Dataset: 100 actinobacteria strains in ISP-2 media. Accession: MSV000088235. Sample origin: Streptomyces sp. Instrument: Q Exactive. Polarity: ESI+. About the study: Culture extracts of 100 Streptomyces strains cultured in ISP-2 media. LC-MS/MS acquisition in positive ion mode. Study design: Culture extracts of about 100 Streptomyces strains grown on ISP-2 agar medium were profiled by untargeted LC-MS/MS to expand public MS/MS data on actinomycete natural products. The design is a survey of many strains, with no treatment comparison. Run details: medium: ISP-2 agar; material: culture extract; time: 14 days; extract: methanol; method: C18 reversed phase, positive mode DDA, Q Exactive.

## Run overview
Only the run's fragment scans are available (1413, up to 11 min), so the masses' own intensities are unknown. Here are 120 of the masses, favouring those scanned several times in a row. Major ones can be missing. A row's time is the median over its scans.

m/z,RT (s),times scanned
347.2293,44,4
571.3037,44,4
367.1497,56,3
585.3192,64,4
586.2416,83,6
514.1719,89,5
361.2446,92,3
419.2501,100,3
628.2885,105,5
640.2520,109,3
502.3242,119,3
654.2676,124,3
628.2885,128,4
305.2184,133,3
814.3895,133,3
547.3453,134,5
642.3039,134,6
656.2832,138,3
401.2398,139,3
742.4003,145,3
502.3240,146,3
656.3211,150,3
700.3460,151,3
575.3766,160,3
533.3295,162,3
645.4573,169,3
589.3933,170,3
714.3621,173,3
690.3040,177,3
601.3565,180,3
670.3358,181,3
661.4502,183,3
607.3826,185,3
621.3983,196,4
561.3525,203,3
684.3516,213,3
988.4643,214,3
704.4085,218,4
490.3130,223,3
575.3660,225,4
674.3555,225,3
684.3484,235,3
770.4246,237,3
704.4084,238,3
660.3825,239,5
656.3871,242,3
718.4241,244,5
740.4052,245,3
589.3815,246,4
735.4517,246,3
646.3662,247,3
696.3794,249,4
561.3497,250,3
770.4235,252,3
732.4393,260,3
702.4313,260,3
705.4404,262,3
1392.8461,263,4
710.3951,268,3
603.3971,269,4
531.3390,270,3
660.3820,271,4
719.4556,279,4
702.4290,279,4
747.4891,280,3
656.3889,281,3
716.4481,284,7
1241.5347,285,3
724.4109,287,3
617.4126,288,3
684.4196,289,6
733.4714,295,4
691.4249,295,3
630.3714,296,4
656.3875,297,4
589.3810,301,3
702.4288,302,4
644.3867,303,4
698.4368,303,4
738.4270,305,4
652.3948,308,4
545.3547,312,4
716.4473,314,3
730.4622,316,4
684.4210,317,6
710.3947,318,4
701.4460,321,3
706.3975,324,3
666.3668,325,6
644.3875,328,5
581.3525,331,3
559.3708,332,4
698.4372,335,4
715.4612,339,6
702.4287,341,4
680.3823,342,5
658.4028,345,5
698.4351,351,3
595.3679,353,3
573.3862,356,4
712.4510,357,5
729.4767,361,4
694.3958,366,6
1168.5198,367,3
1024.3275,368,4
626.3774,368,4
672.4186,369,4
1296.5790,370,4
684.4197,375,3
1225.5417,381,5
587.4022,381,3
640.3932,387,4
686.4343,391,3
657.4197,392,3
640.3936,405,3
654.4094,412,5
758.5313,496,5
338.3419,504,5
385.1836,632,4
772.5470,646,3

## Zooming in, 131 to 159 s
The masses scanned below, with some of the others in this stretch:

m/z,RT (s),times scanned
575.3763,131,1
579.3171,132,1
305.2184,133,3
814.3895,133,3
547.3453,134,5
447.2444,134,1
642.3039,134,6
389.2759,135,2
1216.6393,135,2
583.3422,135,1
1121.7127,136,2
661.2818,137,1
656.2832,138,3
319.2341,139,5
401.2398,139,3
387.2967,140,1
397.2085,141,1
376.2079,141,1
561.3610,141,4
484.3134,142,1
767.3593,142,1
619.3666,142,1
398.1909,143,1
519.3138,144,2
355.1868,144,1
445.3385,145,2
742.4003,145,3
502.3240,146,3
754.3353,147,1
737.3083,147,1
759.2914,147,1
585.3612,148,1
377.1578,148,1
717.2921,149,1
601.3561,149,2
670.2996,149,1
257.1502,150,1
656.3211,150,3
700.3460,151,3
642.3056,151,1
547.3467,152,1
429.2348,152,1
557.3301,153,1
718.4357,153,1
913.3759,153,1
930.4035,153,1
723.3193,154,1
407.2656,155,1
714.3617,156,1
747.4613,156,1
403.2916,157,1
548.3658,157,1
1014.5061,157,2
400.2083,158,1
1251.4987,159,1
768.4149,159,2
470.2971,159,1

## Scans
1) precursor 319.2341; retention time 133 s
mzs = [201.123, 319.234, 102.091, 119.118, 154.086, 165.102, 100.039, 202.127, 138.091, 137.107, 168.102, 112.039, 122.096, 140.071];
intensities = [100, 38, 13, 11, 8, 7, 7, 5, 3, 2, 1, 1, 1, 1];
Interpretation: Composition C14H31N4O4+; not identified further. May be an in-source fragment.
Fragment ions: m/z 319.234 C14H31N4O4+ (precursor) | m/z 165.102 C9H13N2O+ | m/z 154.086 C8H12NO2+ | m/z 119.118 C5H15N2O+ | m/z 102.091 C5H12NO+ | m/z 100.039 C4H6NO2+

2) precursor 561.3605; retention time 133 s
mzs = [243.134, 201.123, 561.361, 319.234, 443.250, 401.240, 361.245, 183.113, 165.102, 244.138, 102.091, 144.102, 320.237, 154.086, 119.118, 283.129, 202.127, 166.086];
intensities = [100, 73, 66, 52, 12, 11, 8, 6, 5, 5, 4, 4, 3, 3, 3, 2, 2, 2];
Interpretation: [M+H]+, C25H48N6O8, CC(=O)N(O)CCCCCNC(=O)CCC(=O)N(O)CCCCCNC(=O)CCC(=O)N(O)CCCCCN, deferoxamine [level 2]. (Organic acids and derivatives / Carboxylic acids and derivatives).
Fragment ions: m/z 561.361 C25H49N6O8+ (precursor) | m/z 443.250 C20H35N4O7+ | m/z 401.240 C18H33N4O6+ | m/z 361.245 C16H33N4O5+ | m/z 319.234 C14H31N4O4+ from *N(O)CCCCCNC(=O)CCC(=O)N(O)CCCCCN | m/z 183.113 C9H15N2O2+ | m/z 166.086 C9H12NO2+ | m/z 165.102 C9H13N2O+ | m/z 154.086 C8H12NO2+ | m/z 144.102 C7H14NO2+ from *CCCCCN(O)C(C)=O | m/z 119.118 C5H15N2O+ from *N(O)CCCCCN | m/z 102.091 C5H12NO+

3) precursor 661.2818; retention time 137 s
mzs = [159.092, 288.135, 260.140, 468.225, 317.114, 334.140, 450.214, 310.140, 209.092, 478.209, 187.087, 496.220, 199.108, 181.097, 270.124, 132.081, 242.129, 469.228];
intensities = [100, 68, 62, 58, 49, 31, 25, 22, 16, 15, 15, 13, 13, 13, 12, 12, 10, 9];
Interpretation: Likely formula C30H40N6O11 ([M+H]+, ion C30H41N6O11+). Likely class: Polypeptides.
Fragment ions: m/z 334.140 C16H20N3O5+ | m/z 310.140 C14H20N3O5+ | m/z 288.135 C15H18N3O3+ | m/z 270.124 C15H16N3O2+ | m/z 260.140 C14H18N3O2+ | m/z 242.129 C14H16N3O+ | m/z 209.092 C10H13N2O3+ | m/z 199.108 C9H15N2O3+ | m/z 187.087 C11H11N2O+ | m/z 181.097 C9H13N2O2+ | m/z 159.092 C10H11N2+ | m/z 132.081 C9H10N+

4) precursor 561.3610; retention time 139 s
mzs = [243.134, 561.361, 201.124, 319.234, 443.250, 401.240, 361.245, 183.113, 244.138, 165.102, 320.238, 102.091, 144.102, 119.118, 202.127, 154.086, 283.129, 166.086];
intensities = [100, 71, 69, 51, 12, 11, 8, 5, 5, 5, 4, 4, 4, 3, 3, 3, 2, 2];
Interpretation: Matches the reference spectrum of deferoxamine. Formula C25H48N6O8, ion [M+H]+, structure CC(=O)N(O)CCCCCNC(=O)CCC(=O)N(O)CCCCCNC(=O)CCC(=O)N(O)CCCCCN. Class: Carboxylic acids and derivatives.
Fragment ions: m/z 561.361 C25H49N6O8+ (precursor) | m/z 443.250 C20H35N4O7+ | m/z 401.240 C18H33N4O6+ | m/z 361.245 C16H33N4O5+ | m/z 319.234 C14H31N4O4+ from *N(O)CCCCCNC(=O)CCC(=O)N(O)CCCCCN | m/z 183.113 C9H15N2O2+ | m/z 166.086 C9H12NO2+ | m/z 165.102 C9H13N2O+ | m/z 154.086 C8H12NO2+ | m/z 144.102 C7H14NO2+ from *CCCCCN(O)C(C)=O | m/z 119.118 C5H15N2O+ from *N(O)CCCCCN | m/z 102.091 C5H12NO+

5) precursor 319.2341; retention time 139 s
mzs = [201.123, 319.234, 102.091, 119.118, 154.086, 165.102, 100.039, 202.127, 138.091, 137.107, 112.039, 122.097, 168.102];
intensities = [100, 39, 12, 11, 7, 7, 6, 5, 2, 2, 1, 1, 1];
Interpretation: Composition C14H31N4O4+; not identified further. May be an in-source fragment.
Fragment ions: m/z 319.234 C14H31N4O4+ (precursor) | m/z 165.102 C9H13N2O+ | m/z 154.086 C8H12NO2+ | m/z 119.118 C5H15N2O+ | m/z 102.091 C5H12NO+ | m/z 100.039 C4H6NO2+

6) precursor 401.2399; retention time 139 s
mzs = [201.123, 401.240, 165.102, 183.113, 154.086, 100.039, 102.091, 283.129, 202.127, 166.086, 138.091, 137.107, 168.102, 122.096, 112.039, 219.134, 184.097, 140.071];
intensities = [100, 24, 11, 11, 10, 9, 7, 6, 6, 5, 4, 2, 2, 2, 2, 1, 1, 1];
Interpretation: [M+H]+ of Bisucaberin (C18H32N4O6); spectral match. O=C1CCC(=O)N(O)CCCCCNC(=O)CCC(=O)N(O)CCCCCN1. Belongs to Phenylpropanoids and polyketides / Macrolactams.
Fragment ions: m/z 401.240 C18H33N4O6+ (precursor) | m/z 283.129 C13H19N2O5+ | m/z 219.134 C9H19N2O4+ | m/z 184.097 C9H14NO3+ | m/z 183.113 C9H15N2O2+ | m/z 168.102 C9H14NO2+ | m/z 166.086 C9H12NO2+ | m/z 165.102 C9H13N2O+ | m/z 154.086 C8H12NO2+ | m/z 140.071 C7H10NO2+ | m/z 138.091 C8H12NO+ | m/z 137.107 C8H13N2+ | m/z 122.096 C8H12N+ | m/z 100.039 C4H6NO2+

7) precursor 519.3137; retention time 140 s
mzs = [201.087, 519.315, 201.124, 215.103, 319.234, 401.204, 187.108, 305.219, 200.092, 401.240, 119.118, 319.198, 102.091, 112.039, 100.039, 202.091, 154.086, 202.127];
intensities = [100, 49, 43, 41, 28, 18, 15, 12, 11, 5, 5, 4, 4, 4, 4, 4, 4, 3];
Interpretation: Likely formula C22H42N6O8 ([M+H]+, ion C22H43N6O8+). Likely class: Fatty Acyls.
Fragment ions: m/z 519.315 C22H43N6O8+ (precursor) | m/z 401.240 C18H33N4O6+ | m/z 401.204 C17H29N4O7+ | m/z 319.234 C14H31N4O4+ | m/z 319.198 C13H27N4O5+ | m/z 305.219 C13H29N4O4+ | m/z 201.087 C8H13N2O4+ | m/z 200.092 C9H14NO4+ | m/z 187.108 C8H15N2O3+ | m/z 119.118 C5H15N2O+ | m/z 102.091 C5H12NO+

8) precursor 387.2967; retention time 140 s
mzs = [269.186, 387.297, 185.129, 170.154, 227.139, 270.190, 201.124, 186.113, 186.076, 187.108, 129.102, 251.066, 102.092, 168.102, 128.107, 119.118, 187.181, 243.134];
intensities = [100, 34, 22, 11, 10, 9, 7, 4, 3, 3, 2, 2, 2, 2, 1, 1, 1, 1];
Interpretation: Ranked ion formulas (unconfirmed): C19H39N4O4+, score 0.62. The first would be C19H38N4O4 as [M+H]+. If C19H39N4O4+: fragments: 269.186 C14H25N2O3+, 227.139 C11H19N2O3+, 185.129 C9H17N2O2+, 170.154 C10H20NO+. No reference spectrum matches.

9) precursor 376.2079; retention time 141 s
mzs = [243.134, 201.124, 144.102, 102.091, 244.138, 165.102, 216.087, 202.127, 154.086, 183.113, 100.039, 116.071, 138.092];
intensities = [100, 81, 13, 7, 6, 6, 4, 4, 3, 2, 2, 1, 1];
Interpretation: Likely formula C16H29N3O7 ([M+H]+, ion C16H30N3O7+).
Possible structures for C16H29N3O7 [M+H]+ (probability): CC(=O)N(O)CCCCCNC(=O)CCC(=O)N(O)CCCCC(=O)O (in silico): 0.22 | something else: 0.78
Fragment ions: m/z 243.134 C11H19N2O4+ | m/z 165.102 C9H13N2O+ | m/z 144.102 C7H14NO2+ | m/z 102.091 C5H12NO+

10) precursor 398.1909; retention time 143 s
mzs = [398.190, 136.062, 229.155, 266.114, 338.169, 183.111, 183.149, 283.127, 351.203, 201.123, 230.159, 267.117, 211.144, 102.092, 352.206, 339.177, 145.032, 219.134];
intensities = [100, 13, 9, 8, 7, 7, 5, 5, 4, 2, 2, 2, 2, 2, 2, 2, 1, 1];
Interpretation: Appears at about the same time as scan 9, and together they fit one molecule, C16H29N3O7, as [M+H]+ there and [M+Na]+ here. So this ion is probably C16H29N3NaO7+.
Fragment ions: m/z 398.190 C16H29N3NaO7+ (precursor) | m/z 338.169 C14H25N3NaO5+ | m/z 283.127 C11H20N2NaO5+ | m/z 229.155 C11H21N2O3+ | m/z 211.144 C11H19N2O2+ | m/z 183.149 C10H19N2O+ | m/z 183.111 C7H16N2NaO2+ | m/z 102.092 C5H12NO+

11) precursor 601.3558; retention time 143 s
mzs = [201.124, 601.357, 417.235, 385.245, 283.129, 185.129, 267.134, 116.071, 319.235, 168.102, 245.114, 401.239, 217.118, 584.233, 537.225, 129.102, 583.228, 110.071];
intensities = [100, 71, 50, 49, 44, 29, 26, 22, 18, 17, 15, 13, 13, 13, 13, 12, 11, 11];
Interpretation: [M+H]+ of C27H48N6O9, probably deferrioxamine E, O=C1CCC(O)=NCCCCCN(O)C(=O)CCC(O)=NCCCCCN(O)C(=O)CCC(O)=NCCCCCN1O. Likely class: Macrolactams.
Possible structures for C27H48N6O9 [M+H]+ (probability): deferrioxamine E, O=C1CCC(O)=NCCCCCN(O)C(=O)CCC(O)=NCCCCCN(O)C(=O)CCC(O)=NCCCCCN1O: 0.77 | something else: 0.23
Fragment ions: m/z 601.357 C27H49N6O9+ (precursor) | m/z 417.235 C18H33N4O7+ | m/z 401.239 C18H33N4O6+ | m/z 319.235 C14H31N4O4+ | m/z 217.118 C9H17N2O4+ | m/z 185.129 C9H17N2O2+ | m/z 168.102 C9H14NO2+ | m/z 129.102 C6H13N2O+ | m/z 116.071 C5H10NO2+ | m/z 110.071 C5H8N3+

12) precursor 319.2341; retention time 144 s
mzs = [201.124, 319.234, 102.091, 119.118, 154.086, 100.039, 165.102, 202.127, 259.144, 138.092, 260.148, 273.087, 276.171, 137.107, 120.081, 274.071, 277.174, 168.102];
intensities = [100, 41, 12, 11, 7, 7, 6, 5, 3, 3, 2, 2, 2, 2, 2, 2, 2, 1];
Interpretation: Composition C14H31N4O4+; not identified further. May be an in-source fragment.
Fragment ions: m/z 319.234 C14H31N4O4+ (precursor) | m/z 165.102 C9H13N2O+ | m/z 154.086 C8H12NO2+ | m/z 119.118 C5H15N2O+ | m/z 102.091 C5H12NO+ | m/z 100.039 C4H6NO2+

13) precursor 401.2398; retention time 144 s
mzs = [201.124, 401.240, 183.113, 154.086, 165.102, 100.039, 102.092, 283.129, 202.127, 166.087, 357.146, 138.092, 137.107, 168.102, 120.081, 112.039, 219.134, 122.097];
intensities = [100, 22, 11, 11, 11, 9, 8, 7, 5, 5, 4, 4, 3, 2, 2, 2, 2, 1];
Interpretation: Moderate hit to Bisucaberin, O=C1CCC(=O)N(O)CCCCCNC(=O)CCC(=O)N(O)CCCCCN1; C18H32N4O6 as [M+H]+. The formula is firmer than the structure. Compound class: Phenylpropanoids and polyketides / Macrolactams.
Fragment ions: m/z 401.240 C18H33N4O6+ (precursor) | m/z 283.129 C13H19N2O5+ | m/z 219.134 C9H19N2O4+ | m/z 183.113 C9H15N2O2+ | m/z 168.102 C9H14NO2+ | m/z 166.087 C9H12NO2+ | m/z 165.102 C9H13N2O+ | m/z 154.086 C8H12NO2+ | m/z 138.092 C8H12NO+ | m/z 137.107 C8H13N2+ | m/z 122.097 C8H12N+ | m/z 100.039 C4H6NO2+

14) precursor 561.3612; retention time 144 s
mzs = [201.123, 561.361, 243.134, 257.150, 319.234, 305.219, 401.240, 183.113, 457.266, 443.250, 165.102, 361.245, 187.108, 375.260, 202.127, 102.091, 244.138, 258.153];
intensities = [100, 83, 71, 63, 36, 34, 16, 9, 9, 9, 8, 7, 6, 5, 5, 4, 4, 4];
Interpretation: Tentative: deferoxamine (C25H48N6O8, [M+H]+), CC(=O)N(O)CCCCCNC(=O)CCC(=O)N(O)CCCCCNC(=O)CCC(=O)N(O)CCCCCN, or a close isomer.
Fragment ions: m/z 561.361 C25H49N6O8+ (precursor) | m/z 443.250 C20H35N4O7+ | m/z 401.240 C18H33N4O6+ | m/z 361.245 C16H33N4O5+ | m/z 319.234 C14H31N4O4+ | m/z 183.113 C9H15N2O2+ | m/z 165.102 C9H13N2O+ | m/z 102.091 C5H12NO+

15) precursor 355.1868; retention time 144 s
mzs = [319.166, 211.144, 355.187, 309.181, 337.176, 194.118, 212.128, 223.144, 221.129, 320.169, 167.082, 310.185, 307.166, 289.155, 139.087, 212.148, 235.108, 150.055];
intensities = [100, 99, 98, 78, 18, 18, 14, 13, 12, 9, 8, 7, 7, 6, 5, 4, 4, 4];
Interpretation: [M+H]+ of C17H26N2O6; a weak lead is CC(C)CC1C(=O)N2CCCC2C2(O)OC(C(=O)O)(C(C)C)C(=O)N12 or something close to it.
Possible structures for C17H26N2O6 [M+H]+ (probability): CC(C)CC1C(=O)N2CCCC2C2(O)OC(C(=O)O)(C(C)C)C(=O)N12: 0.27 | something else: 0.73
Fragment ions: m/z 355.187 C17H27N2O6+ (precursor) | m/z 337.176 C17H25N2O5+ | m/z 319.166 C17H23N2O4+ | m/z 309.181 C16H25N2O4+ | m/z 307.166 C16H23N2O4+ | m/z 289.155 C16H21N2O3+ | m/z 235.108 C12H15N2O3+ | m/z 223.144 C12H19N2O2+ | m/z 221.129 C12H17N2O2+ | m/z 212.128 C11H18NO3+ | m/z 211.144 C11H19N2O2+ | m/z 194.118 C11H16NO2+ | m/z 167.082 C8H11N2O2+ | m/z 139.087 C7H11N2O+

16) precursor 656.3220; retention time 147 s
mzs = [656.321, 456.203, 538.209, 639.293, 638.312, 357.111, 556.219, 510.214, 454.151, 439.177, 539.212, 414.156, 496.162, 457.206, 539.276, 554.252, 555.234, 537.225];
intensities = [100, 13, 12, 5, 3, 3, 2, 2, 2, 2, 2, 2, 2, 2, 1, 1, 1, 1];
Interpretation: Formula only (level 4): C32H42FN7O7, [M+H]+.
Fragment ions: m/z 656.321 C32H43FN7O7+ (precursor) | m/z 639.293 C32H40FN6O7+ | m/z 638.312 C32H41FN7O6+ | m/z 556.219 C27H31FN5O7+ | m/z 555.234 C27H32FN6O6+ | m/z 538.209 C27H29FN5O6+ | m/z 537.225 C27H30FN6O5+ | m/z 496.162 C24H23FN5O6+ | m/z 454.151 C22H21FN5O5+

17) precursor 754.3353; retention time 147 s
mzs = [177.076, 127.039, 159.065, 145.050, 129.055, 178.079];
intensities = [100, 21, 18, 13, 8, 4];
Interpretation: Likely formula C29H52O21 ([M+NH4]+, ion C29H56NO21+).
Possible structures for C29H52O21 [M+NH4]+ (probability): COC1C(CO)OC(OCC2OC(OC3C(CO)OC(C)C(O)C3O)C(O)C(O)C2OC2OC(CO)C(OC)C(O)C2OCCO)C(O)C1O: 0.43 | CCOC1C(CO)OC(OC2C(COC3OC(CO)C(OC4OC(CO)C(OCC)C(O)C4O)C(O)C3O)OC(OC)C(O)C2O)C(O)C1O: 0.10 | COC1OC(CO)C(OC2OC(CO)C(OC3OC(CO)C(OC4OC(CO)C(O)C(OC)C4O)C(OC)C3O)C(OC)C2O)C(OC)C1O (in silico): 0.05 | something else: 0.42
Fragment ions: m/z 177.076 C7H13O5+ | m/z 159.065 C7H11O4+ | m/z 145.050 C6H9O4+ | m/z 129.055 C6H9O3+ | m/z 127.039 C6H7O3+

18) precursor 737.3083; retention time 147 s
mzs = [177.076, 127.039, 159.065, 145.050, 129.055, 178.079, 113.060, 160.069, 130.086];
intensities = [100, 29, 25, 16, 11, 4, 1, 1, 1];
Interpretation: Elutes with scan 17, and together they fit one molecule, C29H52O21, as [M+NH4]+ there and [M+H]+ here. So this ion is probably C29H53O21+.
Fragment ions: m/z 177.076 C7H13O5+ | m/z 159.065 C7H11O4+ | m/z 145.050 C6H9O4+ | m/z 129.055 C6H9O3+ | m/z 127.039 C6H7O3+

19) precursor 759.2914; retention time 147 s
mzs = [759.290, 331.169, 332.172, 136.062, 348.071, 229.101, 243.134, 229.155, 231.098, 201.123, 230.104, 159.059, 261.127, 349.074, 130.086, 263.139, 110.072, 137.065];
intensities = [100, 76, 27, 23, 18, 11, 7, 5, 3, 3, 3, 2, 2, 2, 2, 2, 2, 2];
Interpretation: Comes out with scan 17, and together they fit one molecule, C29H52O21, as [M+NH4]+ there and [M+Na]+ here. The ion is then C29H52NaO21+.
Fragment ions: m/z 759.290 C29H52NaO21+ (precursor) | m/z 331.169 C23H23O2+ | m/z 243.134 C14H20NaO2+ | m/z 229.155 C14H22NaO+ | m/z 229.101 C18H13+

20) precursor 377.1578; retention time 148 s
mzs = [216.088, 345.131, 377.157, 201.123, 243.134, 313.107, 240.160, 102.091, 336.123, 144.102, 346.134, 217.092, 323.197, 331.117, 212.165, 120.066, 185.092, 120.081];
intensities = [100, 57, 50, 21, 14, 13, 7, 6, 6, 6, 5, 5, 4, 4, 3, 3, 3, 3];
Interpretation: Tentative composition C16H21N6O5+.
Possible structures for C16H20N6O5 [M+H]+ (probability): COC(=O)NC(CCc1c(C)nc2n(C)c3nc[nH]c3c(=O)n12)C(=O)OC: 0.49 | something else: 0.51
Fragment ions: m/z 377.157 C16H21N6O5+ (precursor) | m/z 345.131 C15H17N6O4+ | m/z 216.088 C10H10N5O+ | m/z 144.102 C7H14NO2+ | m/z 102.091 C5H12NO+

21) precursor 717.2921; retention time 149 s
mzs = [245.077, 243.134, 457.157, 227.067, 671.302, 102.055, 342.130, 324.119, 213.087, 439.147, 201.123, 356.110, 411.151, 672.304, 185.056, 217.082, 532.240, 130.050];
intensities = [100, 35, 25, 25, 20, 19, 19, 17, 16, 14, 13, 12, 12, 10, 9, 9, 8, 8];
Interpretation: Tentative composition C29H45N6O15+.
Fragment ions: m/z 356.110 C14H18N3O8+ | m/z 324.119 C14H18N3O6+ | m/z 130.050 C5H8NO3+ | m/z 102.055 C4H8NO2+

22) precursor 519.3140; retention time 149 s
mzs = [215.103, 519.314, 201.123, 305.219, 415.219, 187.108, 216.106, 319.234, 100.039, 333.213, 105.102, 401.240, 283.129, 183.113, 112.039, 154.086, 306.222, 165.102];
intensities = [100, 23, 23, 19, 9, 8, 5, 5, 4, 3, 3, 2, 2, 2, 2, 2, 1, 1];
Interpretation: Likely formula C22H42N6O8 ([M+H]+, ion C22H43N6O8+). Likely class: Fatty Acyls.
Fragment ions: m/z 519.314 C22H43N6O8+ (precursor) | m/z 415.219 C18H31N4O7+ | m/z 319.234 C14H31N4O4+ | m/z 305.219 C13H29N4O4+ | m/z 187.108 C8H15N2O3+

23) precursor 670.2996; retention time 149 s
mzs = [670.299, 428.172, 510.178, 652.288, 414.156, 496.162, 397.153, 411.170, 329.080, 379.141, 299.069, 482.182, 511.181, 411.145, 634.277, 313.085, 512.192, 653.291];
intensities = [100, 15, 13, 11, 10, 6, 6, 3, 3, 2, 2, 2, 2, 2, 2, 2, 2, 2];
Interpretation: Losses from the precursor: H2O to 652.288, 2 H2O to 634.277. Ranked ion formulas (unconfirmed): C39H44NO9+, score 0.57; C37H45NNaO9+, score 0.15. The first would be C39H43NO9 as [M+H]+. If C39H44NO9+: assigned ions: 652.288 C39H42NO8+, 634.277 C39H40NO7+, 512.192 C27H30NO9+, 510.178 C27H28NO9+, 496.162 C26H26NO9+, 482.182 C26H28NO8+, 428.172 C23H26NO7+, 414.156 C22H24NO7+, 411.145 C23H23O7+, 329.080 C21H13O4+, 313.085 C21H13O3+, 299.069 C20H11O3+. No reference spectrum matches.

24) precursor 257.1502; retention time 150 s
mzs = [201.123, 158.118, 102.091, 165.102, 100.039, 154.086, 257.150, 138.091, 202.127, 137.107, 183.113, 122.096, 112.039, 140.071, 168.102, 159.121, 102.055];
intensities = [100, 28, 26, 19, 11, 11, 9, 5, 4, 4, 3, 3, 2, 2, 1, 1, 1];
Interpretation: Likely formula C12H20N2O4 ([M+H]+, ion C12H21N2O4+).
Possible structures for C12H20N2O4 [M+H]+ (probability): CCC(=O)N(O)CCCCCN1C(=O)CCC1=O (in silico): 0.10 | something else: 0.90
Fragment ions: m/z 257.150 C12H21N2O4+ (precursor) | m/z 165.102 C9H13N2O+ | m/z 158.118 C8H16NO2+ | m/z 154.086 C8H12NO2+ | m/z 138.091 C8H12NO+ | m/z 102.091 C5H12NO+ | m/z 100.039 C4H6NO2+

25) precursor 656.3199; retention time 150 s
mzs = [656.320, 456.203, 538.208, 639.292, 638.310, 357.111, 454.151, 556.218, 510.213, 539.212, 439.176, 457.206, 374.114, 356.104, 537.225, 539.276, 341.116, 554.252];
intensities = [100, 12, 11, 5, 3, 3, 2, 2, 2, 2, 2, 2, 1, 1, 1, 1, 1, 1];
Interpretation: Losses from the precursor: NH3 to 639.292, H2O to 638.310. Ranked ion formulas (unconfirmed): C34H46N3O10+, score 0.11. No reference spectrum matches.

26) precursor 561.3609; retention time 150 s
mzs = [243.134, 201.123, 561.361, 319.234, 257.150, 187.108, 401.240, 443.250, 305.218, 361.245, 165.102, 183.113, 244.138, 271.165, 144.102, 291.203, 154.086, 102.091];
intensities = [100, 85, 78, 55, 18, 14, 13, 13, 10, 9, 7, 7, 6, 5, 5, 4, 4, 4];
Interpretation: Level 2: deferoxamine | C25H48N6O8 | [M+H]+ | CC(=O)N(O)CCCCCNC(=O)CCC(=O)N(O)CCCCCNC(=O)CCC(=O)N(O)CCCCCN.
Fragment ions: m/z 561.361 C25H49N6O8+ (precursor) | m/z 443.250 C20H35N4O7+ | m/z 401.240 C18H33N4O6+ | m/z 361.245 C16H33N4O5+ | m/z 319.234 C14H31N4O4+ from *N(O)CCCCCNC(=O)CCC(=O)N(O)CCCCCN | m/z 183.113 C9H15N2O2+ | m/z 165.102 C9H13N2O+ | m/z 154.086 C8H12NO2+ | m/z 144.102 C7H14NO2+ from *CCCCCN(O)C(C)=O | m/z 102.091 C5H12NO+

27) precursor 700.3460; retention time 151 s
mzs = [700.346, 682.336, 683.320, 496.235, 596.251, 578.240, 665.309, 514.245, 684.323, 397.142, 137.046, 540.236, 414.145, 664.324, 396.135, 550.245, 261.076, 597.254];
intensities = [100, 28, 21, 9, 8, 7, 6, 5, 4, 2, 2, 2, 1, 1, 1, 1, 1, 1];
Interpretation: C35H45F3N7O5+ fits the precursor's mass; [M+H]+ of C35H44F3N7O5. Structure not assigned.
Fragment ions: m/z 700.346 C35H45F3N7O5+ (precursor) | m/z 683.320 C35H42F3N6O5+ | m/z 682.336 C35H43F3N7O4+ | m/z 665.309 C35H40F3N6O4+ | m/z 664.324 C35H41F3N7O3+ | m/z 137.046 C5H5N4O+

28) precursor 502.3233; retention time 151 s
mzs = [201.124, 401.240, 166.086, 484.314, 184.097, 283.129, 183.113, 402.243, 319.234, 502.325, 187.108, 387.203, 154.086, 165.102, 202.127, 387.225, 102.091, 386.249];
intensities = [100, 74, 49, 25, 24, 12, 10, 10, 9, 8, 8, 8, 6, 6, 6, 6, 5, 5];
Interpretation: [M+H]+ of C23H43N5O7; best candidate, uncertain: NCCCCCN(O)C(=O)CCC(=O)NCCCCCN(O)C(=O)CCC(=O)NCCCCC=O. Likely class: Fatty Acyls.
Possible structures for C23H43N5O7 [M+H]+ (probability): NCCCCCN(O)C(=O)CCC(=O)NCCCCCN(O)C(=O)CCC(=O)NCCCCC=O: 0.70 | something else: 0.30
Fragment ions: m/z 502.325 C23H44N5O7+ (precursor) | m/z 484.314 C23H42N5O6+ | m/z 401.240 C18H33N4O6+ | m/z 387.225 C17H31N4O6+ | m/z 319.234 C14H31N4O4+ | m/z 283.129 C13H19N2O5+ | m/z 187.108 C8H15N2O3+ | m/z 184.097 C9H14NO3+ | m/z 183.113 C9H15N2O2+ | m/z 166.086 C9H12NO2+ | m/z 165.102 C9H13N2O+ | m/z 154.086 C8H12NO2+ | m/z 102.091 C5H12NO+

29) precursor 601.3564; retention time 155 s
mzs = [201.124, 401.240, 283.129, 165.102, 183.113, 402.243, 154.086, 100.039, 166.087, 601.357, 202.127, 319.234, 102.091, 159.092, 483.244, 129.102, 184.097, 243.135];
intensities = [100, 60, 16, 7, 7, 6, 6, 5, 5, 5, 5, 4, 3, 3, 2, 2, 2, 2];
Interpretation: C27H48N6O9, seen as [M+H]+. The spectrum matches deferrioxamine E, O=C1CCC(=O)N(O)CCCCCNC(=O)CCC(=O)N(O)CCCCCNC(=O)CCC(=O)N(O)CCCCCN1 (MSI level 2).
Fragment ions: m/z 601.357 C27H49N6O9+ (precursor) | m/z 401.240 C18H33N4O6+ | m/z 319.234 C14H31N4O4+ | m/z 184.097 C9H14NO3+ | m/z 183.113 C9H15N2O2+ | m/z 166.087 C9H12NO2+ | m/z 165.102 C9H13N2O+ | m/z 154.086 C8H12NO2+ | m/z 102.091 C5H12NO+ | m/z 100.039 C4H6NO2+

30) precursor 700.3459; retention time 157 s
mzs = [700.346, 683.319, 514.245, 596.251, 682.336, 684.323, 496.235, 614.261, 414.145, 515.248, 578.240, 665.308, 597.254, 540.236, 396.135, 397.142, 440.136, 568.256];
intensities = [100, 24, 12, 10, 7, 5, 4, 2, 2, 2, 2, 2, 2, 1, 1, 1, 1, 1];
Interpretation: Level 4: C35H44F3N7O5 | [M+H]+.
Fragment ions: m/z 700.346 C35H45F3N7O5+ (precursor) | m/z 683.319 C35H42F3N6O5+ | m/z 682.336 C35H43F3N7O4+ | m/z 665.308 C35H40F3N6O4+

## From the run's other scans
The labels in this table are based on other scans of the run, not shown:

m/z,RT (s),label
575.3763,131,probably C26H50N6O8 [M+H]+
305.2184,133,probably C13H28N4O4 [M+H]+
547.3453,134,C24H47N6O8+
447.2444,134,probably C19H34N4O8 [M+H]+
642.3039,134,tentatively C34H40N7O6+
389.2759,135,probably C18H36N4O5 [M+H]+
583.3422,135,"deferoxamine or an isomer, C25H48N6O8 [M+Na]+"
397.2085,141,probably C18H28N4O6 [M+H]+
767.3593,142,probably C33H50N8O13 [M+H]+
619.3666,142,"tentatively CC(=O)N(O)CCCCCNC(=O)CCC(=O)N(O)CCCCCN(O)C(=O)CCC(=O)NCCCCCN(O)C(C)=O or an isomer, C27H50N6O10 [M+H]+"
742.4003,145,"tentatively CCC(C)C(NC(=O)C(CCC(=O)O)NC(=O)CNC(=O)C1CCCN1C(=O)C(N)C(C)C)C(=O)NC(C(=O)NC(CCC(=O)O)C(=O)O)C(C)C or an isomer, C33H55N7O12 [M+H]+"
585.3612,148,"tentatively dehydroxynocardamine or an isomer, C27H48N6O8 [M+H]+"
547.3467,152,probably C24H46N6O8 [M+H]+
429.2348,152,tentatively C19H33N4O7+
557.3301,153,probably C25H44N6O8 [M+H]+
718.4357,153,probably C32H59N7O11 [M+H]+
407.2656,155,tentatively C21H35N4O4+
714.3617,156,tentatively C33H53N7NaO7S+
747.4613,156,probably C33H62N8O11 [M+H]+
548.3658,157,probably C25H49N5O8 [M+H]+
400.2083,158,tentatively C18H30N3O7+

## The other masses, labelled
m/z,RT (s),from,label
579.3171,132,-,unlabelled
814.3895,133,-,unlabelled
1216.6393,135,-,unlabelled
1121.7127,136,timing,probably [2M+H]+ of the molecule that gives 583.3422 (deferoxamine or an isomer)
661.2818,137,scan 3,probably C30H40N6O11 [M+H]+
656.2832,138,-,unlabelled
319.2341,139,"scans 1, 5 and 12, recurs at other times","C14H31N4O4+ (perhaps background, or a peak's tail)"
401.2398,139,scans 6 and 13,"putatively Bisucaberin, C18H32N4O6 [M+H]+"
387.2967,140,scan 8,unlabelled
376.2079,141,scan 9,probably C16H29N3O7 [M+H]+
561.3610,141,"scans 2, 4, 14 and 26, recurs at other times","putatively deferoxamine, C25H48N6O8 [M+H]+ (perhaps background, or a peak's tail)"
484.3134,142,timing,probably [M+H-H2O]+ of the molecule that gives 502.3240 (C23H43N5O7)
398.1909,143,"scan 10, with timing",probably [M+Na]+ of the molecule that gives 376.2079 (C16H29N3O7)
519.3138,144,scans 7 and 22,probably C22H42N6O8 [M+H]+
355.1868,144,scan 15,"tentatively CC(C)CC1C(=O)N2CCCC2C2(O)OC(C(=O)O)(C(C)C)C(=O)N12 or an isomer, C17H26N2O6 [M+H]+"
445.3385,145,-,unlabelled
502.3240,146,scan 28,"tentatively NCCCCCN(O)C(=O)CCC(=O)NCCCCCN(O)C(=O)CCC(=O)NCCCCC=O, C23H43N5O7 [M+H]+"
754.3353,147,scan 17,probably C29H52O21 [M+NH4]+
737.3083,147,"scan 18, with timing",probably [M+H]+ of the molecule that gives 754.3353 (C29H52O21)
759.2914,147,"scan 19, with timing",probably [M+Na]+ of the molecule that gives 754.3353 (C29H52O21)
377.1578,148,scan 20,tentatively C16H21N6O5+
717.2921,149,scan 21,tentatively C29H45N6O15+
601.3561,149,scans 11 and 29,"likely deferrioxamine E, C27H48N6O9 [M+H]+"
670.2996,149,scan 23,unlabelled
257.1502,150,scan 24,probably C12H20N2O4 [M+H]+
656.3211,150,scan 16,probably C32H42FN7O7 [M+H]+
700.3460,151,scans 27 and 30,probably C35H44F3N7O5 [M+H]+
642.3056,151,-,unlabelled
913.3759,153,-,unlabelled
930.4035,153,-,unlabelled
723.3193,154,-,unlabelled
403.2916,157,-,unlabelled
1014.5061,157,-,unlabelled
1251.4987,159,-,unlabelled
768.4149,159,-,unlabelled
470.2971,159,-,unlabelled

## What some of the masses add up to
- At 135 s, 2 masses probably come from one molecule, deferoxamine or an isomer (C25H48N6O8): 583.3422 [M+Na]+ and 1121.7127 [2M+H]+.
- At 141 s, 2 masses probably come from one molecule, C16H29N3O7: 376.2079 [M+H]+ and 398.1909 [M+Na]+.
- At 146 s, 2 masses probably come from one molecule, tentatively NCCCCCN(O)C(=O)CCC(=O)NCCCCCN(O)C(=O)CCC(=O)NCCCCC=O (C23H43N5O7): 502.3240 [M+H]+ and 484.3134 [M+H-H2O]+.
- At 147 s, 3 masses probably come from one molecule, C29H52O21: 754.3353 [M+NH4]+, 737.3083 [M+H]+ and 759.2914 [M+Na]+.